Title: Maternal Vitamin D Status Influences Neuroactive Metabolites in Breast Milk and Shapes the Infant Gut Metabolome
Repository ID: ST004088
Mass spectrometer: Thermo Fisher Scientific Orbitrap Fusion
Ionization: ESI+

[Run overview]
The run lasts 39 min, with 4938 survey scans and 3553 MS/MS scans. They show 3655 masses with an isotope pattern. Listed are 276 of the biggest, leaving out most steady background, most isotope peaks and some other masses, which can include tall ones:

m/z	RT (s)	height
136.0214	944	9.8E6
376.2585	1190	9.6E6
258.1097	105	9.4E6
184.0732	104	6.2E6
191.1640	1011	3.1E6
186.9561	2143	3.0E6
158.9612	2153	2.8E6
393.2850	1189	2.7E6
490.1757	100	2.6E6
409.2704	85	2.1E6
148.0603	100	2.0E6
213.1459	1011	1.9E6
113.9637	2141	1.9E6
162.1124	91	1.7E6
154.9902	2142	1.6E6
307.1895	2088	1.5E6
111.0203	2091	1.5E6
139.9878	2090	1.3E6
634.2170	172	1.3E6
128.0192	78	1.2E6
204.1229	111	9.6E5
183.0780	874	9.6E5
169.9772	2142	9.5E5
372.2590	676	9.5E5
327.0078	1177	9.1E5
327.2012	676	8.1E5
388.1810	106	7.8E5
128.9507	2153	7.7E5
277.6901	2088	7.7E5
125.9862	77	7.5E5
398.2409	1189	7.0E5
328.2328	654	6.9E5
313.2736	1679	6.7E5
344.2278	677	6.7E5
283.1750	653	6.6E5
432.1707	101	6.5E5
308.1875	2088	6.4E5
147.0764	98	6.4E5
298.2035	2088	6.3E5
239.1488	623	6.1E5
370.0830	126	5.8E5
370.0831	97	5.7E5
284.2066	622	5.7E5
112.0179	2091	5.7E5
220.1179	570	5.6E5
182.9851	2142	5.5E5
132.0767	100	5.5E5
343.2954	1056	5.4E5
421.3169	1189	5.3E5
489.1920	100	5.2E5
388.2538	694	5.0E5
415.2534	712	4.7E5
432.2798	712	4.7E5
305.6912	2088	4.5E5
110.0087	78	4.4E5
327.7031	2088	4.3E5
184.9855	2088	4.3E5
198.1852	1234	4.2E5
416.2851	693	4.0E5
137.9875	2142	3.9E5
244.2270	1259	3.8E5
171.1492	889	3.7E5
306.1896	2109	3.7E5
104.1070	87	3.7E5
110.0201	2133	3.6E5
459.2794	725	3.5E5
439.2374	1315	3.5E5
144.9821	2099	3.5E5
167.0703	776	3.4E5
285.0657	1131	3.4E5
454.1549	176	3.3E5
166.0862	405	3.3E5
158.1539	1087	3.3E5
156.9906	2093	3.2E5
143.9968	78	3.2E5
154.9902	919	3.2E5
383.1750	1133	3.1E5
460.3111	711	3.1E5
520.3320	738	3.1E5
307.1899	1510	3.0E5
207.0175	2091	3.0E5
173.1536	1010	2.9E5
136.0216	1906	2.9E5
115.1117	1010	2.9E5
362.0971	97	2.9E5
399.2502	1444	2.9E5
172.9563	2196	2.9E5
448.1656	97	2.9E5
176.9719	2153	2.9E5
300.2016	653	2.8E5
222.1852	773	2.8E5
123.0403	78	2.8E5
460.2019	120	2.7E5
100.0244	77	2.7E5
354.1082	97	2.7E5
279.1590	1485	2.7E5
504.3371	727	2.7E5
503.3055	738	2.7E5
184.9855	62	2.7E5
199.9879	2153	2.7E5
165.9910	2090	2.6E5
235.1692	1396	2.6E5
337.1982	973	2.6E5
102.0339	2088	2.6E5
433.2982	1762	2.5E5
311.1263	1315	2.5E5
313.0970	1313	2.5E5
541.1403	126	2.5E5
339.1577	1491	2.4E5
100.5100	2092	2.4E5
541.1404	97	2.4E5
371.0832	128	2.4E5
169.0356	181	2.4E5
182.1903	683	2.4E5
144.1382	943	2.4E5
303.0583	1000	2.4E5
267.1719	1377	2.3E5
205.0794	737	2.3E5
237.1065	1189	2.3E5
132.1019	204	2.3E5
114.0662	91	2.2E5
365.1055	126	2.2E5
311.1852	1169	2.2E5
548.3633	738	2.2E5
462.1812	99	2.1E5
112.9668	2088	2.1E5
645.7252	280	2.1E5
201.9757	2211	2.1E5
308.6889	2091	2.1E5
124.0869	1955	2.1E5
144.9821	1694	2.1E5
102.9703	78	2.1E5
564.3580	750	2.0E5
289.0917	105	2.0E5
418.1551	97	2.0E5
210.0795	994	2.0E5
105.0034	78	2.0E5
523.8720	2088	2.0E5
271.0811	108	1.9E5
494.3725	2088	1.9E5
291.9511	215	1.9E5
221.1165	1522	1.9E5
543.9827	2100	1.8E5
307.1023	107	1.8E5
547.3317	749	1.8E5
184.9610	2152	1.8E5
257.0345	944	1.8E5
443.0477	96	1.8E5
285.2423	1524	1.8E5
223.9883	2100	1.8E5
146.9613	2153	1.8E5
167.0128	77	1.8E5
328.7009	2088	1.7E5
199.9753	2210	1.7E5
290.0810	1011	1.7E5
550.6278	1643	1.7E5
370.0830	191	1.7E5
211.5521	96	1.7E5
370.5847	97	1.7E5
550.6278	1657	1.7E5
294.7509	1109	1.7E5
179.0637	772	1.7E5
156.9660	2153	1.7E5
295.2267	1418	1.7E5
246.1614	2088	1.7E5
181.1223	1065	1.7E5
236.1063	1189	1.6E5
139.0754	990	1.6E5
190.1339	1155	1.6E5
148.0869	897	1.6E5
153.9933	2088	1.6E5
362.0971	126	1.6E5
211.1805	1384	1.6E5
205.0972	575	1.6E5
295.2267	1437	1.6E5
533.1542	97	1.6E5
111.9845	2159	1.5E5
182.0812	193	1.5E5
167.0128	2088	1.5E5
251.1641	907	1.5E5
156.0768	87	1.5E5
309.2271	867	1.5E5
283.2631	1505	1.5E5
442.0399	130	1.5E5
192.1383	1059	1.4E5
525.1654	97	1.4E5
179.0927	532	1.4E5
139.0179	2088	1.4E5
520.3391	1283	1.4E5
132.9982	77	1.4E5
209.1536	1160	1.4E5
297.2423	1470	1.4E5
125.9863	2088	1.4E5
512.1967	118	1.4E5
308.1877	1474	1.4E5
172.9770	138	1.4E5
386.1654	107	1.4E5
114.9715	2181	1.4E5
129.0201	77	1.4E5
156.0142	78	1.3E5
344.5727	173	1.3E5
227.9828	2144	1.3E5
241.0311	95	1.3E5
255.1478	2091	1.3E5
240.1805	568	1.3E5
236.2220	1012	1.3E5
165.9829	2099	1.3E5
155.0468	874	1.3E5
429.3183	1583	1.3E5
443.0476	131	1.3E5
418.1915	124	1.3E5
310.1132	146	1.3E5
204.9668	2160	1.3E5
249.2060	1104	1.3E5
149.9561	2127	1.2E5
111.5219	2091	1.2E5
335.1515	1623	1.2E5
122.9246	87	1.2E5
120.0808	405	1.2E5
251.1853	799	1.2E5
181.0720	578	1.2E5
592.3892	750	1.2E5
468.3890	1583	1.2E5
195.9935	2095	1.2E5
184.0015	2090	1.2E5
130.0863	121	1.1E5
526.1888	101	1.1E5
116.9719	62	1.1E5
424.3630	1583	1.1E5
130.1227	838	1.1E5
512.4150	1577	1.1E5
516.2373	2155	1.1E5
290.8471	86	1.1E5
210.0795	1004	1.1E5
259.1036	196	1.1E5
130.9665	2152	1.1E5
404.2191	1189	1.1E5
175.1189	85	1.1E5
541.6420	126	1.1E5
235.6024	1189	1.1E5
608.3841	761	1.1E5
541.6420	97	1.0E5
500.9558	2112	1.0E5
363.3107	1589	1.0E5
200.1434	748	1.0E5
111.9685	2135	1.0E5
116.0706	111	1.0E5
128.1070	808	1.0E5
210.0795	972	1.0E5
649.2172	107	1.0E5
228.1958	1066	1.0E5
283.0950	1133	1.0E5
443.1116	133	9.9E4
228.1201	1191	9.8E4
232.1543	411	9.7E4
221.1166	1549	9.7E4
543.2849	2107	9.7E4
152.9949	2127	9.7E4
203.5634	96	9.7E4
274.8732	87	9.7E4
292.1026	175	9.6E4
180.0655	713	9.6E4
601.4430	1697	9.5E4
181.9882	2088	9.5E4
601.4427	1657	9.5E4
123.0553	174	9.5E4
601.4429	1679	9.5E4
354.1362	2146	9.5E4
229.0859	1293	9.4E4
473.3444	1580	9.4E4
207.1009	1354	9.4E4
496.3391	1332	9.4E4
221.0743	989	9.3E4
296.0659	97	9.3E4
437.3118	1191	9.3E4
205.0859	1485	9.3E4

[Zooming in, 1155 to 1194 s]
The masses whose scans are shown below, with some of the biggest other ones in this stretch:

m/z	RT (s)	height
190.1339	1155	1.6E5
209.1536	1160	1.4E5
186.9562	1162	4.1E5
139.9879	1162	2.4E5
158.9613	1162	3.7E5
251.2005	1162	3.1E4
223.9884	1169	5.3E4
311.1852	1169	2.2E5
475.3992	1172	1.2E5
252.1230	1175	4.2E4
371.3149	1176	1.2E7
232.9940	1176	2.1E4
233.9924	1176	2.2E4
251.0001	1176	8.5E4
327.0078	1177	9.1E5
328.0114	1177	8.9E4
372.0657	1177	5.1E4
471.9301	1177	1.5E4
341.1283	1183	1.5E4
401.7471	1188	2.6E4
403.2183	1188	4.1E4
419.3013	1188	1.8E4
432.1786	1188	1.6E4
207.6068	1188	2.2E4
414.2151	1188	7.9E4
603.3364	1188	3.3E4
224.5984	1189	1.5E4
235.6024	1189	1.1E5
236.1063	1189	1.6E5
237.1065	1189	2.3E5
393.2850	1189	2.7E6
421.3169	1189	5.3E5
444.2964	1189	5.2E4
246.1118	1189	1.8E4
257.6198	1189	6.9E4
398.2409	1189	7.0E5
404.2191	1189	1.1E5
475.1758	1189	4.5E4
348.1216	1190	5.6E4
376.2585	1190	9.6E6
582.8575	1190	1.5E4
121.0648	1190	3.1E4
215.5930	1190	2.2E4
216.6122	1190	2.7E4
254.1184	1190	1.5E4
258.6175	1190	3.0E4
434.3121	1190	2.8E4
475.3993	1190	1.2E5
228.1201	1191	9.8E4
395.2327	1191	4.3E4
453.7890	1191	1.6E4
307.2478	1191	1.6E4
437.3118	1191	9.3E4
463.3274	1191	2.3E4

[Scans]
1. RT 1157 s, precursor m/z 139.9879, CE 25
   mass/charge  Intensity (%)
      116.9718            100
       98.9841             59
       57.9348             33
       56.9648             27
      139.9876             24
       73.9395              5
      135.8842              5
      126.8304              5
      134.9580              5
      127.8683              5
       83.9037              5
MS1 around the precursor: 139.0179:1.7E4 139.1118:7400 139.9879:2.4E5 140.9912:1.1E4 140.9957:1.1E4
Likely inorganic or metal-containing ion.

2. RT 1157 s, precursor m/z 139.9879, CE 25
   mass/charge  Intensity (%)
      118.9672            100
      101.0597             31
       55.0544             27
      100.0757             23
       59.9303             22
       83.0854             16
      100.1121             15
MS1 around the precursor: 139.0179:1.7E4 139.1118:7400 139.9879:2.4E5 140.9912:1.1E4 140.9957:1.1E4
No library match. No confident formula.

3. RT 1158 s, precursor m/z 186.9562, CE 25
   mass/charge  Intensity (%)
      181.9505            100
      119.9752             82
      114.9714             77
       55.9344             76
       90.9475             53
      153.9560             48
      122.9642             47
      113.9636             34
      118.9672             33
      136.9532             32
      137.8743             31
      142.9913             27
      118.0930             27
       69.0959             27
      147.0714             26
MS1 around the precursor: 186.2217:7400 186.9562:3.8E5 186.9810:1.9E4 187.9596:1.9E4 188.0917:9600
Likely inorganic or metal-containing ion.

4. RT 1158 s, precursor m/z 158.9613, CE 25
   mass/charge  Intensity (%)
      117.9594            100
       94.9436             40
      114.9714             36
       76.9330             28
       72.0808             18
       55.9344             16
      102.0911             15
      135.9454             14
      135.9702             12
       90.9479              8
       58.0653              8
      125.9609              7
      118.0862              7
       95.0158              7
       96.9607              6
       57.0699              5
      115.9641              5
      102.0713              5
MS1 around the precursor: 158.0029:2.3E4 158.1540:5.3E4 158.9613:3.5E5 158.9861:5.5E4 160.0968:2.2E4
Likely salt cluster ion.

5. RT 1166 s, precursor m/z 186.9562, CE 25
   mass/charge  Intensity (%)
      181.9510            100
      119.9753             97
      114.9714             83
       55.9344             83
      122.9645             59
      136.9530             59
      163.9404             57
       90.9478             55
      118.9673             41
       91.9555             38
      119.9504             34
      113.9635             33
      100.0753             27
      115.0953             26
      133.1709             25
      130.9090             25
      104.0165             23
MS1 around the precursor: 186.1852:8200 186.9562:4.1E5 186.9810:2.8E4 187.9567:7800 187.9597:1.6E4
Likely inorganic or metal-containing ion.

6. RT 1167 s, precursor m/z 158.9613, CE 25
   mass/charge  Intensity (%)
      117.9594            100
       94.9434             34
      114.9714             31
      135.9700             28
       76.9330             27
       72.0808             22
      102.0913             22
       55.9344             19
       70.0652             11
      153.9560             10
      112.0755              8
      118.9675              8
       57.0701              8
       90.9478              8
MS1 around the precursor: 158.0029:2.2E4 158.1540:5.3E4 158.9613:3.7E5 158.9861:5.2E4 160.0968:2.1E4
Likely salt cluster ion.

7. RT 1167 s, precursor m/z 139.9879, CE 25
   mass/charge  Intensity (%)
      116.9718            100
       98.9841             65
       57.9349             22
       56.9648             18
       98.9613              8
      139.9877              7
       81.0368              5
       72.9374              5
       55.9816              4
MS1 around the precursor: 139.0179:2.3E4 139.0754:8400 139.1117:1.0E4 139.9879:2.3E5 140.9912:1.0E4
Likely inorganic or metal-containing ion.

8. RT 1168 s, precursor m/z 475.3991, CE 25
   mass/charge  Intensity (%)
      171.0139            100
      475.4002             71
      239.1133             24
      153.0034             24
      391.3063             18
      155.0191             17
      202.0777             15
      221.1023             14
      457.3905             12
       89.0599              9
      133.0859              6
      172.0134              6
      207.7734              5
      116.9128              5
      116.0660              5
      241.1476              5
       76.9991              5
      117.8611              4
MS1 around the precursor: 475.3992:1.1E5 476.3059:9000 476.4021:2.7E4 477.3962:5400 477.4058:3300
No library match. No confident formula. Low-mass fragments fit 133.0859 C6H13O3+, 89.0599 C4H9O2+.

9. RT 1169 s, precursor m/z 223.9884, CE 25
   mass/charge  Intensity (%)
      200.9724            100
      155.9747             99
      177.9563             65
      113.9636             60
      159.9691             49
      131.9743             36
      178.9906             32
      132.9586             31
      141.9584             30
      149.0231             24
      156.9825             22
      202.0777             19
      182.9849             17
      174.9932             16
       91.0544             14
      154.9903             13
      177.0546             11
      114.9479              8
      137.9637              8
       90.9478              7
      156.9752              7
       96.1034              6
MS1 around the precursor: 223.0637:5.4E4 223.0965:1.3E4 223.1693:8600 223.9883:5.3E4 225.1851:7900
Likely inorganic or metal-containing ion.

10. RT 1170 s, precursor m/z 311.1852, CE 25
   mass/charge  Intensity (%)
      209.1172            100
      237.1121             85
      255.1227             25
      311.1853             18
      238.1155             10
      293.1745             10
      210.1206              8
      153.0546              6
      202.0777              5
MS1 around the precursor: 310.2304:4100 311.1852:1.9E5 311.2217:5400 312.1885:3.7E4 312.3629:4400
Likely formula C17H26O5 ([M+H]+, ion C17H27O5+).
Fragment ions:
m/z 153.0546 C8H9O3+
m/z 209.1172 C12H17O3+
m/z 237.1121 C13H17O4+ (C4H10O lost)
m/z 255.1227 C13H19O5+ (C4H8 lost)
m/z 293.1745 C17H25O4+ (H2O lost)
m/z 311.1853 precursor

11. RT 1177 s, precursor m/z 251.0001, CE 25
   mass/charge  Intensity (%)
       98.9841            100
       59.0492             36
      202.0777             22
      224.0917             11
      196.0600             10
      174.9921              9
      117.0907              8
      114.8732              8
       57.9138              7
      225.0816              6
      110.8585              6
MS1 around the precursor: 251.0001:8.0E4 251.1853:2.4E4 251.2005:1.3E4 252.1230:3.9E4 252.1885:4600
Likely formula C6H13Cl2O4P ([M+H]+, ion C6H14Cl2O4P+). Class: Organic phosphoric acids and derivatives.
Possible structures for C6H13Cl2O4P [M+H]+ (probability):
Bis-(1-chloro-2-propyl) phosphate, CC(CCl)OP(=O)(O)OC(C)CCl, p=34%
not listed, p=66%
Fragment ions:
m/z 59.0492 C3H7O+

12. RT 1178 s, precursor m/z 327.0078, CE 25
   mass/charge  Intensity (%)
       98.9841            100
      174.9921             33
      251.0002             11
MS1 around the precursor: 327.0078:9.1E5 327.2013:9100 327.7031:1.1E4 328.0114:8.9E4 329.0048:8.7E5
Tentative composition C9H19Cl3O4P+.
Possible structures for C9H18Cl3O4P [M+H]+ (probability):
Tris(2-chloropropyl) phosphate, CC(Cl)COP(=O)(OCC(C)Cl)OCC(C)Cl, p=19%
Tris(1-chloro-2-propyl)phosphate, CC(CCl)OP(=O)(OC(C)CCl)OC(C)CCl, p=17%
bis(1-chloropropan-2-yl) 2-chloropropyl phosphate, CC(Cl)COP(=O)(OC(C)CCl)OC(C)CCl, p=6%
1-chloropropan-2-yl bis(2-chloropropyl) phosphate, CC(Cl)COP(=O)(OCC(C)Cl)OC(C)CCl, p=4%
Tris(3-chloropropyl) phosphate, O=P(OCCCCl)(OCCCCl)OCCCCl, p=4%
not listed, p=50%

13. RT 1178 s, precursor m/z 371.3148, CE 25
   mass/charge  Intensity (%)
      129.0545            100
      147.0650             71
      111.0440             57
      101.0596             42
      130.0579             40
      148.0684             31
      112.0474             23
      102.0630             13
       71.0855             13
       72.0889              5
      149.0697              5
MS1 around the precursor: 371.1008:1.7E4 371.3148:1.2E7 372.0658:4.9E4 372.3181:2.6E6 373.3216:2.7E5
Tentatively Di(2-ethylhexyl) adipate, CCCCC(CC)COC(=O)CCCCC(=O)OCC(CC)CCCC (C22H42O4, [M+H]+). Class: Fatty Acyls.
Possible structures for C22H42O4 [M+H]+ (probability):
Di(2-ethylhexyl) adipate, CCCCC(CC)COC(=O)CCCCC(=O)OCC(CC)CCCC, p=69%
not listed, p=31%
Fragment ions:
m/z 71.0855 C5H11+
m/z 101.0596 C5H9O2+
m/z 111.0440 C6H7O2+
m/z 129.0545 C6H9O3+
m/z 147.0650 C6H11O4+

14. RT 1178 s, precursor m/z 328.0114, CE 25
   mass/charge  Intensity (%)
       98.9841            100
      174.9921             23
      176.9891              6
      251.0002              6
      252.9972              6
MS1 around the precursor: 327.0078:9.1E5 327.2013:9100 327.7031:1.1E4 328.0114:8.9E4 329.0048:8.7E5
Tentative composition C9H19Cl3O4P+. What was isolated is the M+1 isotope of that ion.

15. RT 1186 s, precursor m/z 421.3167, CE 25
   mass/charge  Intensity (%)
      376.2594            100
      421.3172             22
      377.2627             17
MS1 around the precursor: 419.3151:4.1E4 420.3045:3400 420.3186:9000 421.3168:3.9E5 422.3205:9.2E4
Tentative composition C23H41N4O3+.
Fragment ions:
m/z 376.2594 C21H34N3O3+ (C2H7N lost)
m/z 421.3172 precursor

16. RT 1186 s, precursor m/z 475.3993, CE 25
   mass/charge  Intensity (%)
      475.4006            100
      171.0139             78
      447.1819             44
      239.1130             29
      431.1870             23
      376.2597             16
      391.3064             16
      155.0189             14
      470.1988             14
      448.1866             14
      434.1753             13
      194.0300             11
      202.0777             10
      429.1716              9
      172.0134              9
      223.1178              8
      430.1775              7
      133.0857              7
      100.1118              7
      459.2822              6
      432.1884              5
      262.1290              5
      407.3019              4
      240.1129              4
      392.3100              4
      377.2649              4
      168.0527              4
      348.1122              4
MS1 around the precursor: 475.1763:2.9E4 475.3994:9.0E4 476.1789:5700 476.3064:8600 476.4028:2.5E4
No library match. No confident formula. Low-mass fragments fit 133.0857 C6H13O3+, 100.1118 C6H14N+.

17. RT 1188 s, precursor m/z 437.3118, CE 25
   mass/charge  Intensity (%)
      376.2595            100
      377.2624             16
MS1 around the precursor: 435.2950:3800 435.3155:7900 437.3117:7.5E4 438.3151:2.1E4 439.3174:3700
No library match. Tentative formulas, best first: C23H41N4O4+ 0.25.

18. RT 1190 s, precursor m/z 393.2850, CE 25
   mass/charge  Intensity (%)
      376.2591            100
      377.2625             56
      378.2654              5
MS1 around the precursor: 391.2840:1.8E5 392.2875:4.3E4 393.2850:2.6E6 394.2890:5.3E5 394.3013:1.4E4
Tentative composition C21H37N4O3+.
Possible structures for C21H33N3O3 [M+NH4]+ (probability):
CC(C)(C)C(=O)Nc1cc(NC(=O)C(C)(C)C)cc(NC(=O)C(C)(C)C)c1, p=28%
not listed, p=72%
Fragment ions:
m/z 376.2591 C21H34N3O3+ (NH3 lost)

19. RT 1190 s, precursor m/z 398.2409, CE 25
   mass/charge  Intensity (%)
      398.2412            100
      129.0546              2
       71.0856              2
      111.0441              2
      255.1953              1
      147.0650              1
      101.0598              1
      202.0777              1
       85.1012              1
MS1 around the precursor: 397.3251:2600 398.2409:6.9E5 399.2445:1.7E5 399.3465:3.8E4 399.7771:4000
Appears at about the same time as scan 18, and together they fit one molecule, C21H33N3O3, as [M+NH4]+ there and [M+Na]+ here. [M+Na]+ of C21H33N3O3, probably CC(C)(C)C(=O)Nc1cc(NC(=O)C(C)(C)C)cc(NC(=O)C(C)(C)C)c1. Another ion of the same compound would help confirm this.
Fragment ions:
m/z 71.0856 C5H11+
m/z 85.1012 C6H13+
m/z 101.0598 C5H9O2+
m/z 111.0441 C6H7O2+
m/z 129.0546 C6H9O3+
m/z 255.1953 C15H27O3+
m/z 398.2412 precursor

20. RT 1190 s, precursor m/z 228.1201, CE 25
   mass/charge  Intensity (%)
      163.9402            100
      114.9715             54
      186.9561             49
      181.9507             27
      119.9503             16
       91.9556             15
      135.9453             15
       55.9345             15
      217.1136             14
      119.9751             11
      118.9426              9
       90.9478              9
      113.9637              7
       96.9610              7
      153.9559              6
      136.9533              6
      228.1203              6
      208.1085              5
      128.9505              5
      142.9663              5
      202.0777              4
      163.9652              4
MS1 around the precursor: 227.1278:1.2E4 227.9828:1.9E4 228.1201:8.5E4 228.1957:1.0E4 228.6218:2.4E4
Likely inorganic or metal-containing ion.

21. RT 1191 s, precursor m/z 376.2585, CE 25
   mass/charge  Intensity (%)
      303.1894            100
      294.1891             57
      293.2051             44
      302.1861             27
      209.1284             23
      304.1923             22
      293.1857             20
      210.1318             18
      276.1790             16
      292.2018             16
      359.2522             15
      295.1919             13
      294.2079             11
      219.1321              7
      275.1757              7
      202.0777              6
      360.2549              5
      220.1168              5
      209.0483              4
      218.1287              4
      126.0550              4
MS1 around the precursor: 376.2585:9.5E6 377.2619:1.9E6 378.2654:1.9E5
Elutes with scan 19, and together they fit one molecule, C21H33N3O3, as [M+Na]+ there and [M+H]+ here. So this ion is probably C21H34N3O3+.

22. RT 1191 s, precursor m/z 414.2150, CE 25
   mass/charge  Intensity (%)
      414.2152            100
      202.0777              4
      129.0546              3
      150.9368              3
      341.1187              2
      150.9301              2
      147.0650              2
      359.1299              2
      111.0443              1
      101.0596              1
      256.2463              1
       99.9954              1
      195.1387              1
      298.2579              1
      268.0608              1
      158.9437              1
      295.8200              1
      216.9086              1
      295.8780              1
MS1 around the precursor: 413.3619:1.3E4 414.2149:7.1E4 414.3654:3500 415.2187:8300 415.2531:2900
Elutes with scan 19, and together they fit one molecule, C21H33N3O3, as [M+Na]+ there and [M+K]+ here. So this ion is probably C21H33KN3O3+.

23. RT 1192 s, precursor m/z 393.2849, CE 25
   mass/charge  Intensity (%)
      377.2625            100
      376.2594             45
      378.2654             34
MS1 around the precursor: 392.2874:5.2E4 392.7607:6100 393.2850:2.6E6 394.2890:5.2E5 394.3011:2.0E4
Appears at about the same time as scan 19, and the two masses fit one molecule, C21H33N3O3, as [M+Na]+ there and [M+NH4]+ here. The ion is then C21H37N4O3+.

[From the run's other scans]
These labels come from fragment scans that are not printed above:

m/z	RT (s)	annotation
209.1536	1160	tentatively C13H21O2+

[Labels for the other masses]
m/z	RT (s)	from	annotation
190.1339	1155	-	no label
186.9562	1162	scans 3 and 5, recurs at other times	probably an inorganic or metal-containing ion (perhaps background, or a peak's tail)
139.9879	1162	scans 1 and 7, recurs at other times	probably an inorganic or metal-containing ion (perhaps background, or a peak's tail)
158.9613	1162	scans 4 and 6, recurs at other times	probably a salt cluster ion (perhaps background, or a peak's tail)
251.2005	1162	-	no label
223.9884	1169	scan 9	probably an inorganic or metal-containing ion
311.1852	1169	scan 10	probably C17H26O5 [M+H]+
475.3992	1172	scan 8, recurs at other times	no label (perhaps background, or a peak's tail)
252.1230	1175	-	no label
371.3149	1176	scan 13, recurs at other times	tentatively Di(2-ethylhexyl) adipate, C22H42O4 [M+H]+, usually a lab contaminant (perhaps background, or a peak's tail)
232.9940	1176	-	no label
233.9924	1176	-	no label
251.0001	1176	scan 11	probably C6H13Cl2O4P [M+H]+
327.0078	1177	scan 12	tentatively C9H19Cl3O4P+
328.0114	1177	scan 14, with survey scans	probably an isotope peak of 327.0078
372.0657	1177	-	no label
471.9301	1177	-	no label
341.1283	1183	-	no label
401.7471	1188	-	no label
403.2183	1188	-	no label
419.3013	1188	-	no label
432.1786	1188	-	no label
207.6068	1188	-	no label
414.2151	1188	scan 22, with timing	probably [M+K]+ of the molecule that gives 398.2409 (C21H33N3O3), usually a lab contaminant
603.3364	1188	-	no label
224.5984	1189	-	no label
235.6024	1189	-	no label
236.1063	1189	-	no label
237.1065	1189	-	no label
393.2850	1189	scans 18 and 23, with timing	probably [M+NH4]+ of the molecule that gives 398.2409 (C21H33N3O3), usually a lab contaminant
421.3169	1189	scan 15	tentatively C23H41N4O3+
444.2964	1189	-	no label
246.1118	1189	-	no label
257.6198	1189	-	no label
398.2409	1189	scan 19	likely CC(C)(C)C(=O)Nc1cc(NC(=O)C(C)(C)C)cc(NC(=O)C(C)(C)C)c1, C21H33N3O3 [M+Na]+, usually a lab contaminant
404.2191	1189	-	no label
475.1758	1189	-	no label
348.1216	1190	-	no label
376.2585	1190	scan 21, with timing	probably [M+H]+ of the molecule that gives 398.2409 (C21H33N3O3), usually a lab contaminant
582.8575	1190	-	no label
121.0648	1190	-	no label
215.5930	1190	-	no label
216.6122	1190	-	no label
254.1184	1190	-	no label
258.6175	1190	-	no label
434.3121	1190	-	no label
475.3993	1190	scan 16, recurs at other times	no label (perhaps background, or a peak's tail)
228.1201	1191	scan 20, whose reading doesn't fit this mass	no label
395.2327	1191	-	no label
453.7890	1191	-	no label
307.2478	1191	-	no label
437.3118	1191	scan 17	no label
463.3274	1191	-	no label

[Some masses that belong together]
- At 1189 s, 4 masses probably come from one molecule, likely CC(C)(C)C(=O)Nc1cc(NC(=O)C(C)(C)C)cc(NC(=O)C(C)(C)C)c1 (C21H33N3O3), usually a lab contaminant: 398.2409 [M+Na]+, 376.2585 [M+H]+, 393.2850 [M+NH4]+ and 414.2151 [M+K]+.